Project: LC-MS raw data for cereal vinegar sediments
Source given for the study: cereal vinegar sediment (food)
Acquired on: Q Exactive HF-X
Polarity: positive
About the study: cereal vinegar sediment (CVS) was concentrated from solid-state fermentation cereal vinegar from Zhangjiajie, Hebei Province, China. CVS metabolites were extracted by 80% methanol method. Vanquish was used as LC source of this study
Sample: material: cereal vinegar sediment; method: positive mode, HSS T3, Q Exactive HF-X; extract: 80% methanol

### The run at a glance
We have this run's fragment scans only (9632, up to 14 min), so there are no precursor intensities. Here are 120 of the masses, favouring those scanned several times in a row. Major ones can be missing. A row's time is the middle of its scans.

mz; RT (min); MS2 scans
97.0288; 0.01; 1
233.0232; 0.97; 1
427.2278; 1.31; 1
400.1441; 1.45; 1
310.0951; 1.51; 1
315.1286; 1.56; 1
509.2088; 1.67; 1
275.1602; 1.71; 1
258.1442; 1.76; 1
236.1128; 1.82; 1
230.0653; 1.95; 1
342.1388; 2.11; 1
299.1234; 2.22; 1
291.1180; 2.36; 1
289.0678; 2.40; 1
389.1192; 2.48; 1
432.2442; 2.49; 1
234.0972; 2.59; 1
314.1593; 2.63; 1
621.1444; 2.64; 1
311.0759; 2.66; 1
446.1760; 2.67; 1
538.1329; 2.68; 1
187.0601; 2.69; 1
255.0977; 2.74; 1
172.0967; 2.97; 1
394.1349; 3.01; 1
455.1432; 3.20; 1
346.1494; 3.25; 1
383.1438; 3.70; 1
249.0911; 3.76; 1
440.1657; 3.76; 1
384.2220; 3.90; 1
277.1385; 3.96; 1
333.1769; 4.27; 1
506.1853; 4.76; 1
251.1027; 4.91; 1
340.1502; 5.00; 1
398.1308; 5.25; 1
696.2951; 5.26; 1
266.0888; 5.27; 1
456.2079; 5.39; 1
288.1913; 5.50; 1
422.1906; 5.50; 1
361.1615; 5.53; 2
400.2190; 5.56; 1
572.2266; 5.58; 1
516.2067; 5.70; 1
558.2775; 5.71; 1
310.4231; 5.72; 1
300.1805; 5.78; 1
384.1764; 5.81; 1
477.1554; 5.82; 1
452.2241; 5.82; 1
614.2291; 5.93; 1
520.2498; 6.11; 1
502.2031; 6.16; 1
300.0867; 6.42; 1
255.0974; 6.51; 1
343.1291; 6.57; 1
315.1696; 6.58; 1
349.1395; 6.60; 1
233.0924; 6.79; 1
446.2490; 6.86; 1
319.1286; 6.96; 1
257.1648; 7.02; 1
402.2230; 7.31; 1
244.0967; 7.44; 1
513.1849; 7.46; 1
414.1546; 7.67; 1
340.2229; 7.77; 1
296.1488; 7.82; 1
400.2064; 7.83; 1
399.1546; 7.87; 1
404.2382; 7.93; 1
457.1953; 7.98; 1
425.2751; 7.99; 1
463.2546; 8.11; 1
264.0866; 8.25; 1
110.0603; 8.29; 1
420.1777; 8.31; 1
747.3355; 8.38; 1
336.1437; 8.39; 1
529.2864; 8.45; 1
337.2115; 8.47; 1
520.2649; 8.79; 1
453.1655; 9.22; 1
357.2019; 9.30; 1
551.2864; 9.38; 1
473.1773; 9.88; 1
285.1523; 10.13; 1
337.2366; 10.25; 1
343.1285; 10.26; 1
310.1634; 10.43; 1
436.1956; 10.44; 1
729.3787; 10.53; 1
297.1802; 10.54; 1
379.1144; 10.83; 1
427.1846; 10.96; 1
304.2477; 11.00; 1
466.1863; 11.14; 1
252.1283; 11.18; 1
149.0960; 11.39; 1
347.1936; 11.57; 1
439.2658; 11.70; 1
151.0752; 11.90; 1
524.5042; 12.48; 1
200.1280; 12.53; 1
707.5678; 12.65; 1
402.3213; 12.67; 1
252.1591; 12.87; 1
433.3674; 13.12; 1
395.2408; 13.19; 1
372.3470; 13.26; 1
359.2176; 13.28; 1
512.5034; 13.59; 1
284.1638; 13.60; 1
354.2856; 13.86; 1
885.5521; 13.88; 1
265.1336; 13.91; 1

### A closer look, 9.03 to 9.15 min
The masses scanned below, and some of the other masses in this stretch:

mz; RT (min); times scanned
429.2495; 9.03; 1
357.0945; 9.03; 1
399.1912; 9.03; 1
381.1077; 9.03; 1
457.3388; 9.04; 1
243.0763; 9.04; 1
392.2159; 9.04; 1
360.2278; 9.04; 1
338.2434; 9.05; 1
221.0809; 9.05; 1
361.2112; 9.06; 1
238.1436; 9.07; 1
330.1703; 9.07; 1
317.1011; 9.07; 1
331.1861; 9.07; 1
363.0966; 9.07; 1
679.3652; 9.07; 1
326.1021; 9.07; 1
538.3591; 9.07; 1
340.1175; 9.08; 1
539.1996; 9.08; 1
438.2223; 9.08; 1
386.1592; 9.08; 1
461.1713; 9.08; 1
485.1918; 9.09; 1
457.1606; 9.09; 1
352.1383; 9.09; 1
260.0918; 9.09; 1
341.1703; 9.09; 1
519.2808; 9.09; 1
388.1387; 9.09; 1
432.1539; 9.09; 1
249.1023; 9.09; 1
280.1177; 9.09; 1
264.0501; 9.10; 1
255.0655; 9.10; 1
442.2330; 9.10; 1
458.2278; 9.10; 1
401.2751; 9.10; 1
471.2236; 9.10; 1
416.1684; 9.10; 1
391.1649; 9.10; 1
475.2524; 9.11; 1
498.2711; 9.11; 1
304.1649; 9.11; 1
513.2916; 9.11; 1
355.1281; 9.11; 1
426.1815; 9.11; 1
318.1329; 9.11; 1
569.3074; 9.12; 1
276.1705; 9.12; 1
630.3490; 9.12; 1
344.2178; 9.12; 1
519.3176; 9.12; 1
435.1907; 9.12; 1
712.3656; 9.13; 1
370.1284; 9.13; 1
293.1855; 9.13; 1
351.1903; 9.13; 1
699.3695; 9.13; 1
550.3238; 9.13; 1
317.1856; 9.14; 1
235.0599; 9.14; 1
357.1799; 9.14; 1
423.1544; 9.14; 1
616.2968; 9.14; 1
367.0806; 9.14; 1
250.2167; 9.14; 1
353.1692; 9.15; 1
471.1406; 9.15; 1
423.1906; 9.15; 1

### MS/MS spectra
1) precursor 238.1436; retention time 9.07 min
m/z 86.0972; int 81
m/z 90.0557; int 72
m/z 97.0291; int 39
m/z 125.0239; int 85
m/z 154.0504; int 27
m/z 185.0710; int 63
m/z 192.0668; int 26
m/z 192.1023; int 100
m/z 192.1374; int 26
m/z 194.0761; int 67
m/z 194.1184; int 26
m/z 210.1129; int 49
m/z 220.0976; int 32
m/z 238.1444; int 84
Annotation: The ion is C13H20NO3+.

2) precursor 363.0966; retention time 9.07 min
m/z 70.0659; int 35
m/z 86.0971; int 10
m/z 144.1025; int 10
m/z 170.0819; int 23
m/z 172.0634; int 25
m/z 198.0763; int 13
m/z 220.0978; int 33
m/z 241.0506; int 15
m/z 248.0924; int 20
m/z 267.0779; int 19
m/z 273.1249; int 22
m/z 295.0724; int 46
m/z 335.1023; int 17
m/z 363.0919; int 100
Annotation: Mass differences fit CO to 335.1023. Small ions: 170.0819 C8H12NO3+, 144.1025 C7H14NO2+, 86.0971 C5H12N+, 70.0659 C4H8N+.

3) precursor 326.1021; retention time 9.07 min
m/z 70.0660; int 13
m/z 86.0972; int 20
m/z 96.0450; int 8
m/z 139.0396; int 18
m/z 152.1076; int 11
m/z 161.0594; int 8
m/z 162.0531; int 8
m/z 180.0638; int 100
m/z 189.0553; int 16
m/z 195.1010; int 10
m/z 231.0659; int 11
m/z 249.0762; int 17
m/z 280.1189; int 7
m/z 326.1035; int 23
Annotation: Tentative composition C18H16NO5+. Another ion of the same compound would help confirm this.

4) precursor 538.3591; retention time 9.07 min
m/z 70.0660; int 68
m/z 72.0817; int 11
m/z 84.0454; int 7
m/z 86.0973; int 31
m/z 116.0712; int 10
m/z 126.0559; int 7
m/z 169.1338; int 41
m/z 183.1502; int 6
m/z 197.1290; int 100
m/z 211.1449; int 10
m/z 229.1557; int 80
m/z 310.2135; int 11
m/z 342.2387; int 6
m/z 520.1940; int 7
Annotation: Peaks explained: 229.1557 C11H21N2O3+, 197.1290 C10H17N2O2+, 169.1338 C9H17N2O+, 86.0973 C5H12N+, 72.0817 C4H10N+, 70.0660 C4H8N+. Tentatively CCC(C)C(NC(=O)C1CCCN1C(=O)C(CC(C)C)NC(=O)C(N)C(C)C)C(=O)N1CCCC1C(=O)O or a related isomer (C27H47N5O6, [M+H]+). Likely class: Polypeptides.

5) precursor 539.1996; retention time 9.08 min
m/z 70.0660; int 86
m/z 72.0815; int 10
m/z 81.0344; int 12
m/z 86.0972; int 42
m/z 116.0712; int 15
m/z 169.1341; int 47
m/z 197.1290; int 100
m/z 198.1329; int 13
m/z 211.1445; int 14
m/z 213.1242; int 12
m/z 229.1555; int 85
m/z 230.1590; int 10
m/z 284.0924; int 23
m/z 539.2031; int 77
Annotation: Small ions: 169.1341 C9H17N2O+, 116.0712 C5H10NO2+, 86.0972 C5H12N+, 81.0344 C5H5O+, 70.0660 C4H8N+.

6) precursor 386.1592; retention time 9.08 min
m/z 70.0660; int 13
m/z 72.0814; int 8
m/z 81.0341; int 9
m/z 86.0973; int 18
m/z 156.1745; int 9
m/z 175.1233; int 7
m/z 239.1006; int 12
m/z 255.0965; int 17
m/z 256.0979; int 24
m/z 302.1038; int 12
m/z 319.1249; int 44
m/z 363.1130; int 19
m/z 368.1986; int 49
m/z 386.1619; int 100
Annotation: Small ions: 86.0973 C5H12N+, 81.0341 C5H5O+, 72.0814 C4H10N+.

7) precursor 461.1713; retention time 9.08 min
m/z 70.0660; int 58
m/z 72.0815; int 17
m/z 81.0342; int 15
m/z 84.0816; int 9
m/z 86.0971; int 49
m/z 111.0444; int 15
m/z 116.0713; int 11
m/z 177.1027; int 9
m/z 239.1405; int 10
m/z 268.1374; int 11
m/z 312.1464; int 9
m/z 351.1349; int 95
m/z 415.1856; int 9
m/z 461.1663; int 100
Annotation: Small ions: 116.0713 C5H10NO2+, 111.0444 C6H7O2+, 86.0971 C5H12N+, 81.0342 C5H5O+, 72.0815 C4H10N+.

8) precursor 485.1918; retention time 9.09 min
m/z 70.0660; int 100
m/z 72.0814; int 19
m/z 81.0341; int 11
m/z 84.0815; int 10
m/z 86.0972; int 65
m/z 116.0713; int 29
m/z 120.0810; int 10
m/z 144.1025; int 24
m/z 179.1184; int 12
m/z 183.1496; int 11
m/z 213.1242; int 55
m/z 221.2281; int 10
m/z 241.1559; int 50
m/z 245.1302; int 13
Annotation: Small ions: 144.1025 C7H14NO2+, 116.0713 C5H10NO2+, 86.0972 C5H12N+, 72.0814 C4H10N+, 70.0660 C4H8N+. Formula candidates: C25H29N2O8+, score 0.67.

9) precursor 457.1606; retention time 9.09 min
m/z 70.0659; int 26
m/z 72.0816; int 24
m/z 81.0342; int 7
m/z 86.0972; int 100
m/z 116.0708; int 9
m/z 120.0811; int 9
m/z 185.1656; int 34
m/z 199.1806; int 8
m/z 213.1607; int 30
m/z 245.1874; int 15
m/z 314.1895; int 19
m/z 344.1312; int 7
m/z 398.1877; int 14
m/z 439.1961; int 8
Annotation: Small ions: 120.0811 C8H10N+, 116.0708 C5H10NO2+, 86.0972 C5H12N+, 72.0816 C4H10N+, 70.0659 C4H8N+.

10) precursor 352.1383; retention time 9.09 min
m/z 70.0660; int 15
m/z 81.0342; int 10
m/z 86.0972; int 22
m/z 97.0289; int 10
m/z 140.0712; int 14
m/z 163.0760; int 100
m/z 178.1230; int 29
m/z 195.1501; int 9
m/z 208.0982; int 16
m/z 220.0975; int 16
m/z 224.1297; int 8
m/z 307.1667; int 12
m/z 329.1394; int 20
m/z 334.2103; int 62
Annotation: Mass differences fit C5H8O4 to 220.0975. Tentative composition C17H22NO7+. A better scan would help confirm this.

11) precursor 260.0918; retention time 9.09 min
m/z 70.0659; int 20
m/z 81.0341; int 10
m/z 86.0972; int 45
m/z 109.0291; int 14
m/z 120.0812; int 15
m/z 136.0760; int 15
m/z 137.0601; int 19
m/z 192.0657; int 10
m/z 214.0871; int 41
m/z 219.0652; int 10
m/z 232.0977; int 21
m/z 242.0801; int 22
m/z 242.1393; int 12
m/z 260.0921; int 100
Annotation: Mass differences fit CO to 232.0977, CH2O2 to 214.0871. Assigned ions: 232.0977 C13H14NO3+, 214.0871 C13H12NO2+, 137.0601 C8H9O2+, 70.0659 C4H8N+. The ion is C14H14NO4+.

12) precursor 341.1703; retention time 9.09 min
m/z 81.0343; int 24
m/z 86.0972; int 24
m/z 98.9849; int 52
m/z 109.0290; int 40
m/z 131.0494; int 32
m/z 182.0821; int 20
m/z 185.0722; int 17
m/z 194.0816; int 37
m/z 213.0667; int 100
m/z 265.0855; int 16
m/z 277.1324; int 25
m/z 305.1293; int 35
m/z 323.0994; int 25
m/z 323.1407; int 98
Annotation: Tentative composition C16H25N2O6+. A better scan would help confirm this.

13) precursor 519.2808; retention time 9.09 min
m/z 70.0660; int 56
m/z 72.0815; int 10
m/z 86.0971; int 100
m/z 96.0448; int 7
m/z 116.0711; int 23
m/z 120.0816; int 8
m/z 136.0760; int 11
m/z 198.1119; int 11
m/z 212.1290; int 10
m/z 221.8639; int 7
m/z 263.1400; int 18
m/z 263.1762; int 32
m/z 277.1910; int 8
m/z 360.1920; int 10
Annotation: Tentative composition C26H39N4O7+. The call may need more than this one scan.

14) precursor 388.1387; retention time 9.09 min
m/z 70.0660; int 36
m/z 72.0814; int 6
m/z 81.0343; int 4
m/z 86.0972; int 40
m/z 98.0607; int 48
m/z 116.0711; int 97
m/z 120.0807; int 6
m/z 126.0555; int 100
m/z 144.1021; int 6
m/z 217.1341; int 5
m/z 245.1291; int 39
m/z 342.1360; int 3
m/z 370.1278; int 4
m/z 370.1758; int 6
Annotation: Fragment formulas: 126.0555 C6H8NO2+, 116.0711 C5H10NO2+. Tentative composition C20H22NO7+.

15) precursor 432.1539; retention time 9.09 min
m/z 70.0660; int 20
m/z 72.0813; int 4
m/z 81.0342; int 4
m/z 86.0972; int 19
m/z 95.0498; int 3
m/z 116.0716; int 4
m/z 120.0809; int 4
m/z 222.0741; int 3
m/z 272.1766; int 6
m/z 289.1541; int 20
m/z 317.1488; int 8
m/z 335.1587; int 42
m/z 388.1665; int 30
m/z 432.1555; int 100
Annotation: Mass differences fit CO2 to 388.1665. Small ions: 120.0809 C8H10N+, 116.0716 C5H10NO2+, 86.0972 C5H12N+, 72.0813 C4H10N+, 70.0660 C4H8N+.

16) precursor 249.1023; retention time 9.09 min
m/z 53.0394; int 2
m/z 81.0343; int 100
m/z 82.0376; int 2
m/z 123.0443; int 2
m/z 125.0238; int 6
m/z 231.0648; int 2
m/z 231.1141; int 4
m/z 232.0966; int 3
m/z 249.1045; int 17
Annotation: Tentative composition C16H13N2O+.

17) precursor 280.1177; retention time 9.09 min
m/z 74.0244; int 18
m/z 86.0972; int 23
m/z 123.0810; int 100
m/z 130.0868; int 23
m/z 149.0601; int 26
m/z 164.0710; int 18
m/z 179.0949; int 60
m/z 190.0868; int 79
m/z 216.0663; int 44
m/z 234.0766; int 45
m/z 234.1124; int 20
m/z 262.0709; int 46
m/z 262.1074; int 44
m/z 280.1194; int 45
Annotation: Likely formula C14H17NO5 ([M+H]+, ion C14H18NO5+).

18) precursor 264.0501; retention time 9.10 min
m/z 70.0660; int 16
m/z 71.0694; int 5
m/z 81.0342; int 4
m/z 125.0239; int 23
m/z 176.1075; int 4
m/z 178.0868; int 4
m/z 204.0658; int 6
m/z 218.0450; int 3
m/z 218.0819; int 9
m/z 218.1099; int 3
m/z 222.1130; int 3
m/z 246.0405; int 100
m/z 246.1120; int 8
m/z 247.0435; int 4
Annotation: Likely formula C12H9NO6 ([M+H]+, ion C12H10NO6+).

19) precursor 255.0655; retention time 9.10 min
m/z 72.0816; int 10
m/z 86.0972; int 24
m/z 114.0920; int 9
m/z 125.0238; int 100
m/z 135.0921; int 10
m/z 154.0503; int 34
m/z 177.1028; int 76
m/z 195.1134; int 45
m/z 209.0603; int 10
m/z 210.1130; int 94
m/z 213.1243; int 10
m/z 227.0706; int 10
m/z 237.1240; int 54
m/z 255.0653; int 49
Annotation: Reads as calcium adduct ion (CaC6H18N3O3Cl+).

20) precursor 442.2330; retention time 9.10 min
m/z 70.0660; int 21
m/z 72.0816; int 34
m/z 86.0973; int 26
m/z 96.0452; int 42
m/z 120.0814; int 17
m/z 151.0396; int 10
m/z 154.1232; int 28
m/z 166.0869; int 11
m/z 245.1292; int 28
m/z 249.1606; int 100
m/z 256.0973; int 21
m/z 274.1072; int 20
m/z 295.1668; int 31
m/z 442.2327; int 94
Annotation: Small ions: 154.1232 C9H16NO+, 96.0452 C5H6NO+, 86.0973 C5H12N+, 72.0816 C4H10N+, 70.0660 C4H8N+. Formula candidates: C24H32N3O5+, score 0.70. If right, neutral C24H31N3O5, [M+H]+.

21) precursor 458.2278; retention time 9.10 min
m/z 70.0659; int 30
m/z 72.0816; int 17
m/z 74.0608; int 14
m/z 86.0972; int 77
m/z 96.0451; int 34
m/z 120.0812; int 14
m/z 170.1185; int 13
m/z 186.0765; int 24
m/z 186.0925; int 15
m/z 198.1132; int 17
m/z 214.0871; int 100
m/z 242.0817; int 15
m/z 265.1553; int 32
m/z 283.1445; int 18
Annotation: Small ions: 96.0451 C5H6NO+, 86.0972 C5H12N+, 74.0608 C3H8NO+, 72.0816 C4H10N+, 70.0659 C4H8N+. Formula candidates: C24H32N3O6+, score 0.59. If right, neutral C24H31N3O6, [M+H]+.

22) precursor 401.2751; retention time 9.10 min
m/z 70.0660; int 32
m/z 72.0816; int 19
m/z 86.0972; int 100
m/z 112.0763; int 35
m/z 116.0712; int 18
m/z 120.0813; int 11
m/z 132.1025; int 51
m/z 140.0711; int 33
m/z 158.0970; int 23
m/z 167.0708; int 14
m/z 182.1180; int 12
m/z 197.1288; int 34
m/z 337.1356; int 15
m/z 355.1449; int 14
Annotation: Tentative composition C19H37N4O5+. The call may need more than this one scan.

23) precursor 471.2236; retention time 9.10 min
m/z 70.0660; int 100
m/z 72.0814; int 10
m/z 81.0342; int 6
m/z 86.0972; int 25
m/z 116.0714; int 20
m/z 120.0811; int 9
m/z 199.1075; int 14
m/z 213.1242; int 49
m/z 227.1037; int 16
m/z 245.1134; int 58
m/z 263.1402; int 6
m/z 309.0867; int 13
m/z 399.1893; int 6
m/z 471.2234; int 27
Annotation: Assigned product ions: 245.1134 C10H17N2O5+, 213.1242 C10H17N2O3+, 86.0972 C5H12N+, 70.0660 C4H8N+. Tentative composition C24H31N4O6+.
Ranked candidates for C24H30N4O6 [M+H]+:
- O=C1CCC(C(=O)NC(Cc2ccccc2)C(=O)N2CCCC2C(=O)N2CCCC2C(=O)O)N1 (in silico) 0.13
- other 0.87

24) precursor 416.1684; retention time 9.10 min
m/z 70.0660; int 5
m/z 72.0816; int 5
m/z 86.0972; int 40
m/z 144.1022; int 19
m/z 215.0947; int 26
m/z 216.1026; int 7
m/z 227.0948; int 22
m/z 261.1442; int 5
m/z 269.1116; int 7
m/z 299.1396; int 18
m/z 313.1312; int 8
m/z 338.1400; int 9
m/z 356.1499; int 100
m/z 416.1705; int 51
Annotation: Mass differences fit C2H4O2 to 356.1499. Small ions: 144.1022 C7H14NO2+, 86.0972 C5H12N+.

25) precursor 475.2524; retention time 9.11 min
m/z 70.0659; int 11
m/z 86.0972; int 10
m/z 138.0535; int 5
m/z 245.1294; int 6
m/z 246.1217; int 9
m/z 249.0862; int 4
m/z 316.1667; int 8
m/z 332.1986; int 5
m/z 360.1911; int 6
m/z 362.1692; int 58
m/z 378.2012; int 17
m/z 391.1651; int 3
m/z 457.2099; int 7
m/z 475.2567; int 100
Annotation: Likely formula C22H36N4O6 ([M+Na]+, ion C22H36N4NaO6+).

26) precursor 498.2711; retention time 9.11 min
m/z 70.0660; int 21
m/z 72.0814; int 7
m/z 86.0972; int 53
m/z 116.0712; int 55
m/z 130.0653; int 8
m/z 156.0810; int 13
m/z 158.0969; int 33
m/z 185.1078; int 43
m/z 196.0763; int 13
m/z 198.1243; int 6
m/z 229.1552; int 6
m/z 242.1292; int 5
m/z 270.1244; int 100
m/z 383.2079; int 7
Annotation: Likely formula C26H35N5O5 ([M+H]+, ion C26H36N5O5+). Likely class: Polypeptides.

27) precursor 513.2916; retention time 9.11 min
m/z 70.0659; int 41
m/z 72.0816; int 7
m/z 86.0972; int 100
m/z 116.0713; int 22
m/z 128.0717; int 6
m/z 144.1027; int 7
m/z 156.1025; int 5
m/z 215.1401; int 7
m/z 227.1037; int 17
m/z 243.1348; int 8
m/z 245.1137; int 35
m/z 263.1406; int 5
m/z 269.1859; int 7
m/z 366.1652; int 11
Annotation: Assigned product ions: 86.0972 C5H12N+, 70.0659 C4H8N+. Likely formula C24H40N4O8 ([M+H]+, ion C24H41N4O8+). Likely class: Carboxylic acids and derivatives.

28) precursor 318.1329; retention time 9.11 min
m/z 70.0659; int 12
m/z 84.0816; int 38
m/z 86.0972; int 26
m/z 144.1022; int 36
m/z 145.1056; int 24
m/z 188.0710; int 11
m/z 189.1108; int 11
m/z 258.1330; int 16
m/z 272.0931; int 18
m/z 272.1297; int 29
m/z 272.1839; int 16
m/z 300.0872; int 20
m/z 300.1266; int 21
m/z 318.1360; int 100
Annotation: Mass differences fit CH2O2 to 272.1297, C2H6O to 272.0931. Tentative composition C17H20NO5+. A better scan would help confirm this.

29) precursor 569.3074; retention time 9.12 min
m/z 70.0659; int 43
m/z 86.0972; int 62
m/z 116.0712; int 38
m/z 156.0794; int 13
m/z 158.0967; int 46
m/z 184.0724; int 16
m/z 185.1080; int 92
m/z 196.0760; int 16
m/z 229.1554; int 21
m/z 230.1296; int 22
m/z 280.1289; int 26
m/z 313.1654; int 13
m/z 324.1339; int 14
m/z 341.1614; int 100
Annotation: Fragment formulas: 341.1614 C18H21N4O3+, 185.1080 C12H13N2+, 158.0967 C11H12N+, 86.0972 C5H12N+. Likely formula C29H40N6O6 ([M+H]+, ion C29H41N6O6+).

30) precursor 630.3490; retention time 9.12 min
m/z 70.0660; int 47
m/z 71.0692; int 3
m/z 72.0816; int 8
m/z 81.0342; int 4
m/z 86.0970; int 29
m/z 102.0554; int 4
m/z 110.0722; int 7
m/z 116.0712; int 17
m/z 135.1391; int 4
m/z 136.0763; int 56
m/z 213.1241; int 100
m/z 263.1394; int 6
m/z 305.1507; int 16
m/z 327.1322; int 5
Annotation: Likely formula C32H47N5O8 ([M+H]+, ion C32H48N5O8+). Likely class: Polypeptides.

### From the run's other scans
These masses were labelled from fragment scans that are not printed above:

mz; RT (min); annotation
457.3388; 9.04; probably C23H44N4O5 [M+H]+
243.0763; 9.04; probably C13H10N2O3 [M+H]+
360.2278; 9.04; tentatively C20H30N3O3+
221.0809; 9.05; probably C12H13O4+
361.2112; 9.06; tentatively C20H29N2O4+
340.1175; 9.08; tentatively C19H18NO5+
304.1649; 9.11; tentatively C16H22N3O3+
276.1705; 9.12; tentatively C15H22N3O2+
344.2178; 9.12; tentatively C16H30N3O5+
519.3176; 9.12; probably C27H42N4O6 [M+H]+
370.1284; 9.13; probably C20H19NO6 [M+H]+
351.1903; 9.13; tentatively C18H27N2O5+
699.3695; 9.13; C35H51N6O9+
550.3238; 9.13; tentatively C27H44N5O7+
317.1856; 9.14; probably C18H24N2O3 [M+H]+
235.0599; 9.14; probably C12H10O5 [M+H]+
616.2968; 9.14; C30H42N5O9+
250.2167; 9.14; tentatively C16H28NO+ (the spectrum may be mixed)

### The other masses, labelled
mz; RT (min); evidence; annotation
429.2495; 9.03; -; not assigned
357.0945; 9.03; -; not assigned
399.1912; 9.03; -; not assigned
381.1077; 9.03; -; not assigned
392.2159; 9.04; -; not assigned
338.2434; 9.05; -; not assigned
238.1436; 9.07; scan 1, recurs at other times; C13H20NO3+ (perhaps background, or a peak's tail)
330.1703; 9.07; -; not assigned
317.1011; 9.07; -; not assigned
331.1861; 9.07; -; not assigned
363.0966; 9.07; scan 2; not assigned
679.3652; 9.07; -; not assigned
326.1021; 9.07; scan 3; tentatively C18H16NO5+
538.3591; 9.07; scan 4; tentatively CCC(C)C(NC(=O)C1CCCN1C(=O)C(CC(C)C)NC(=O)C(N)C(C)C)C(=O)N1CCCC1C(=O)O or an isomer, C27H47N5O6 [M+H]+
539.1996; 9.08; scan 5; not assigned
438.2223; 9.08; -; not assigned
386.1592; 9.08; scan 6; not assigned
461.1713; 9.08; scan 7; not assigned
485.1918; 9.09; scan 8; not assigned
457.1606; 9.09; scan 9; not assigned
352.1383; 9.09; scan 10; tentatively C17H22NO7+
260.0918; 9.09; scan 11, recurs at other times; C14H14NO4+ (perhaps background, or a peak's tail)
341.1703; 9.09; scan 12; tentatively C16H25N2O6+
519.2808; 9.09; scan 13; tentatively C26H39N4O7+
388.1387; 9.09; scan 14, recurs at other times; tentatively C20H22NO7+ (perhaps background, or a peak's tail)
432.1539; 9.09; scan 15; not assigned
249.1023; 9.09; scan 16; tentatively C16H13N2O+
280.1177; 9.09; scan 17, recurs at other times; probably C14H17NO5 [M+H]+ (perhaps background, or a peak's tail)
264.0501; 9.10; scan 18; probably C12H9NO6 [M+H]+
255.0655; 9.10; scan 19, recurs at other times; probably a calcium adduct ion (perhaps background, or a peak's tail)
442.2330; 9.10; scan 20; not assigned
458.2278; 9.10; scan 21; not assigned
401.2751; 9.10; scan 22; tentatively C19H37N4O5+
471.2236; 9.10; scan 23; tentatively C24H31N4O6+
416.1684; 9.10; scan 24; not assigned
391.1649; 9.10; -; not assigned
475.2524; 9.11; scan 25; probably C22H36N4O6 [M+Na]+
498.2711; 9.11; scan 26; probably C26H35N5O5 [M+H]+
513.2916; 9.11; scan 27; probably C24H40N4O8 [M+H]+
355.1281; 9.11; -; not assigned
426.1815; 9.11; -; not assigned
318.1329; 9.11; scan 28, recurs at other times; tentatively C17H20NO5+ (perhaps background, or a peak's tail)
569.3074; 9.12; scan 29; probably C29H40N6O6 [M+H]+
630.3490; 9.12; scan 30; probably C32H47N5O8 [M+H]+
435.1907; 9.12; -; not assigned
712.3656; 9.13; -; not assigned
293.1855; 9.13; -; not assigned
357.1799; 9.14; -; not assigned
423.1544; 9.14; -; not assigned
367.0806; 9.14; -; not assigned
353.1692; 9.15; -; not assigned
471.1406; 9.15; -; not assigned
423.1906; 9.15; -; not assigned